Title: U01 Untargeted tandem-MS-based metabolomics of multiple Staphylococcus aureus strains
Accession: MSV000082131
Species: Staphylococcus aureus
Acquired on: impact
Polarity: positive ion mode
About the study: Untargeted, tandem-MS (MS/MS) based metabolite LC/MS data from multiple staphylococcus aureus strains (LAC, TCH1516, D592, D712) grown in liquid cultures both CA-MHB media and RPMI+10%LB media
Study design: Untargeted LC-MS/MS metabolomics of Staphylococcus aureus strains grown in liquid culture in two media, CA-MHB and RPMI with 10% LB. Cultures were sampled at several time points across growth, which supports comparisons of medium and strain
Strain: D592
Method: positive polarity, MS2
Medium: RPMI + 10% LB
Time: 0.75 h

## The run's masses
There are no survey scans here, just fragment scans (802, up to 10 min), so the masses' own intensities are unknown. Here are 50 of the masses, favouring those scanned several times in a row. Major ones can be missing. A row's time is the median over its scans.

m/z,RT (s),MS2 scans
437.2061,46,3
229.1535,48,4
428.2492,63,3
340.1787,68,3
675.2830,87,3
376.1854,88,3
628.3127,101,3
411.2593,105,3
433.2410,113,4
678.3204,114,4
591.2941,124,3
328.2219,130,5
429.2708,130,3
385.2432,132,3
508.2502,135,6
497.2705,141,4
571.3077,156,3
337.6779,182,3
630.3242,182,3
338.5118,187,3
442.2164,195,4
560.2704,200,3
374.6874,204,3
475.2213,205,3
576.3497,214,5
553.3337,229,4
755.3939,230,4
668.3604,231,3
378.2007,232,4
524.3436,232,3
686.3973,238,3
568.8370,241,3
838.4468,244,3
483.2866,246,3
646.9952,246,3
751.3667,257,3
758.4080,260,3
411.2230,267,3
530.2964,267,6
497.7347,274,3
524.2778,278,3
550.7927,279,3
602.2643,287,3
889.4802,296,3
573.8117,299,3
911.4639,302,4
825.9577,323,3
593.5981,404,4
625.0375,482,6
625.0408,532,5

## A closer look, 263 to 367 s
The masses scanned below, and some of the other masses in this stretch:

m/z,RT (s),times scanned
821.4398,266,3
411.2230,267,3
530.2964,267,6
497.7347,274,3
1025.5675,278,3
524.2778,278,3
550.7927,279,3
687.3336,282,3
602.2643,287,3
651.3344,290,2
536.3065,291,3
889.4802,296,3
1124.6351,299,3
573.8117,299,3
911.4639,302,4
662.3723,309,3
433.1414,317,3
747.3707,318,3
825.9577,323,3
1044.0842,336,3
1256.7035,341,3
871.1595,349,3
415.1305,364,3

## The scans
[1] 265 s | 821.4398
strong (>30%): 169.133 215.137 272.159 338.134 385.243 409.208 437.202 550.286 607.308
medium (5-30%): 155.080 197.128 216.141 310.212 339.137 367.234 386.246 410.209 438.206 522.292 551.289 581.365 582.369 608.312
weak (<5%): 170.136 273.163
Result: Likely formula C38H60N8O12 ([M+H]+, ion C38H61N8O12+). Confidence 0.93. Likely class: Polypeptides.
Ranked candidates for C38H60N8O12 [M+H]+:
  CC(C)CC(NC(=O)C(NC(=O)C1CCCN1C(=O)C(CCC(=O)O)NC(=O)C1CCC(=O)N1)C(C)C)C(=O)NCC(=O)N1CCCC1C(=O)NC(C(=O)O)C(C)C (in silico), p=0.20
  not listed, p=0.80
Assigned peaks:
  155.080: C7H11N2O2+
  169.133: C9H17N2O+
  197.128: C10H17N2O2+
  215.137: C10H19N2O3+
  310.212: C16H28N3O3+

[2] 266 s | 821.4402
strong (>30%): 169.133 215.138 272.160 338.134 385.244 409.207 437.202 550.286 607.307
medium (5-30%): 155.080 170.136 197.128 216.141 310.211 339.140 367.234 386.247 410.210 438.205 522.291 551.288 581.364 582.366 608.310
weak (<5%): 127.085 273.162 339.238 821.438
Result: Likely formula C38H60N8O12 ([M+H]+, ion C38H61N8O12+). Confidence 0.93. Likely class: Polypeptides.
Ranked candidates for C38H60N8O12 [M+H]+:
  CC(C)CC(NC(=O)C(NC(=O)C1CCCN1C(=O)C(CCC(=O)O)NC(=O)C1CCC(=O)N1)C(C)C)C(=O)NCC(=O)N1CCCC1C(=O)NC(C(=O)O)C(C)C (in silico), p=0.20
  not listed, p=0.80
Assigned peaks:
  127.085: C6H11N2O+
  155.080: C7H11N2O2+
  169.133: C9H17N2O+
  197.128: C10H17N2O2+
  215.138: C10H19N2O3+
  310.211: C16H28N3O3+
  821.438: C38H61N8O12+ (precursor)

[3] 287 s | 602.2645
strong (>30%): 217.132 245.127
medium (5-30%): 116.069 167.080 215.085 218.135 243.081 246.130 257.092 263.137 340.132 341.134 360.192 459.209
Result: Likely formula C29H39N5O7S ([M+H]+, ion C29H40N5O7S+). Confidence 0.98.
Ranked candidates for C29H39N5O7S [M+H]+:
  CSCCC(NC(=O)C1CCC(=O)N1)C(=O)N1CCCC1C(=O)NC(Cc1ccccc1)C(=O)N1CCCC1C(=O)O (in silico), p=0.22
  not listed, p=0.78
Assigned peaks:
  167.080: C8H11N2O2+
  217.132: C13H17N2O+
  245.127: C14H17N2O2+
  263.137: C14H19N2O3+
  340.132: C15H22N3O4S+

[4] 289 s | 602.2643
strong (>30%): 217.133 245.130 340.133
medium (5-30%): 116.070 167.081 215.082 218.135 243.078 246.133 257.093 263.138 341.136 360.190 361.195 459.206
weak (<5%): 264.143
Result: Likely formula C29H39N5O7S ([M+H]+, ion C29H40N5O7S+). Confidence 0.96.
Ranked candidates for C29H39N5O7S [M+H]+:
  CSCCC(NC(=O)C1CCC(=O)N1)C(=O)N1CCCC1C(=O)NC(Cc1ccccc1)C(=O)N1CCCC1C(=O)O (in silico), p=0.22
  not listed, p=0.78
Assigned peaks:
  116.070: C5H10NO2+
  167.081: C8H11N2O2+
  217.133: C13H17N2O+
  263.138: C14H19N2O3+

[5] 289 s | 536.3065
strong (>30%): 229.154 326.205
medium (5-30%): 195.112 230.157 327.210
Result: Likely formula C26H41N5O7 ([M+H]+, ion C26H42N5O7+). Confidence 1.00. Likely class: Polypeptides.
Ranked candidates for C26H41N5O7 [M+H]+:
  CCC(C)C(NC(=O)C1CCCN1C(=O)C1CCCN1C(=O)C(NC(=O)C1CCC(=O)N1)C(C)C)C(=O)O (in silico), p=0.10
  CC(C)CC(NC(=O)C1CCCN1C(=O)C1CCCN1C(=O)C(NC(=O)C1CCC(=O)N1)C(C)C)C(=O)O (in silico), p=0.06
  not listed, p=0.84
Assigned peaks:
  195.112: C10H15N2O2+
  229.154: C11H21N2O3+
  326.205: C16H28N3O4+

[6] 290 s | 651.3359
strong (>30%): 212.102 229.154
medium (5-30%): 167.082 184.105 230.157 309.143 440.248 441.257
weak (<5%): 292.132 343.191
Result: Likely formula C30H46N6O10 ([M+H]+, ion C30H47N6O10+). Confidence 0.93.
Assigned peaks:
  167.082: C8H11N2O2+
  212.102: C9H14N3O3+
  229.154: C11H21N2O3+
  292.132: C19H18NO2+

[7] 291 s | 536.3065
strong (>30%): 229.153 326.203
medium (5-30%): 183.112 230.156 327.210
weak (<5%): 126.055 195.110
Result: Likely formula C26H41N5O7 ([M+H]+, ion C26H42N5O7+). Confidence 0.98. Likely class: Polypeptides.
Ranked candidates for C26H41N5O7 [M+H]+:
  CCC(C)C(NC(=O)C1CCCN1C(=O)C1CCCN1C(=O)C(NC(=O)C1CCC(=O)N1)C(C)C)C(=O)O (in silico), p=0.10
  CC(C)CC(NC(=O)C1CCCN1C(=O)C1CCCN1C(=O)C(NC(=O)C1CCC(=O)N1)C(C)C)C(=O)O (in silico), p=0.06
  not listed, p=0.84
Assigned peaks:
  126.055: C6H8NO2+
  183.112: C9H15N2O2+
  229.153: C11H21N2O3+

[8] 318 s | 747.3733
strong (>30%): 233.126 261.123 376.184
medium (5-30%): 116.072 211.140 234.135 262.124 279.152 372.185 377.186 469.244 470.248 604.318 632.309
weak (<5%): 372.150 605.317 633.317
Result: Likely formula C39H50N6O9 ([M+H]+, ion C39H51N6O9+). Confidence 0.93. Likely class: Polypeptides.
Assigned peaks:
  211.140: C6H19N4O4+
  261.123: C14H17N2O3+
  279.152: C11H23N2O6+
  372.185: C15H26N5O6+
  632.309: C34H42N5O7+

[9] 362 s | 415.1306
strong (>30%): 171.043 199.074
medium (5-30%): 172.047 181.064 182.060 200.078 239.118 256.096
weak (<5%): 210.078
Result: C21H22N2O5S, seen as [M+H]+. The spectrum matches nafcillin, CCOc1ccc2ccccc2c1C(=O)NC1C(=O)N2C1SC(C)(C)C2C(=O)O (MSI level 2). Class: Organic acids and derivatives / Carboxylic acids and derivatives.
Assigned peaks:
  182.060: C12H8NO+
  210.078: C7H16NO4S+
  256.096: C15H14NO3+

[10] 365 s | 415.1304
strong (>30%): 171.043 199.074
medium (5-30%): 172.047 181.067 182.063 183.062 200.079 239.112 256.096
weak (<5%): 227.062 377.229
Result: Tentative: nafcillin (C21H22N2O5S, [M+H]+), CCOc1ccc2ccccc2c1C(=O)NC1C(=O)N2C1SC(C)(C)C2C(=O)O, or a close isomer. Belongs to Carboxylic acids and derivatives.
Assigned peaks:
  181.067: C10H13OS+
  182.063: C9H12NOS+
  256.096: C15H14NO3+

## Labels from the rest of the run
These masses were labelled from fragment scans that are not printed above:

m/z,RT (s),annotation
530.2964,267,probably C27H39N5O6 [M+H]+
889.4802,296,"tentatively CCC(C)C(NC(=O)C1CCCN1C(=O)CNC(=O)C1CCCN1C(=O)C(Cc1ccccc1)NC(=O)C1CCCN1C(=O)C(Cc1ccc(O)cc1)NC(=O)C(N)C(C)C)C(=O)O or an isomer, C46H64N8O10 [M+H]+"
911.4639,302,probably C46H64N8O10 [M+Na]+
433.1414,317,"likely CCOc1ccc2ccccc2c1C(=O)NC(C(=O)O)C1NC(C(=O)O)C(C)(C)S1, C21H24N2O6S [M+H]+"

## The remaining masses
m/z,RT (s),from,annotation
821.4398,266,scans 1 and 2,probably C38H60N8O12 [M+H]+
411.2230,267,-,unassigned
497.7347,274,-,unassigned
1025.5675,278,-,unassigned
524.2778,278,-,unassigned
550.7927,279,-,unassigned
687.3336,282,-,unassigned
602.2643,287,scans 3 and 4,probably C29H39N5O7S [M+H]+
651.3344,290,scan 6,probably C30H46N6O10 [M+H]+
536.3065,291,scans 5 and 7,probably C26H41N5O7 [M+H]+
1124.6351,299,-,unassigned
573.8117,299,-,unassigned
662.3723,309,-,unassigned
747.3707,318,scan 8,probably C39H50N6O9 [M+H]+
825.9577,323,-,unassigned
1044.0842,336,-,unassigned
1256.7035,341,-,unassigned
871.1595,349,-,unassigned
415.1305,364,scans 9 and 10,"putatively nafcillin, C21H22N2O5S [M+H]+"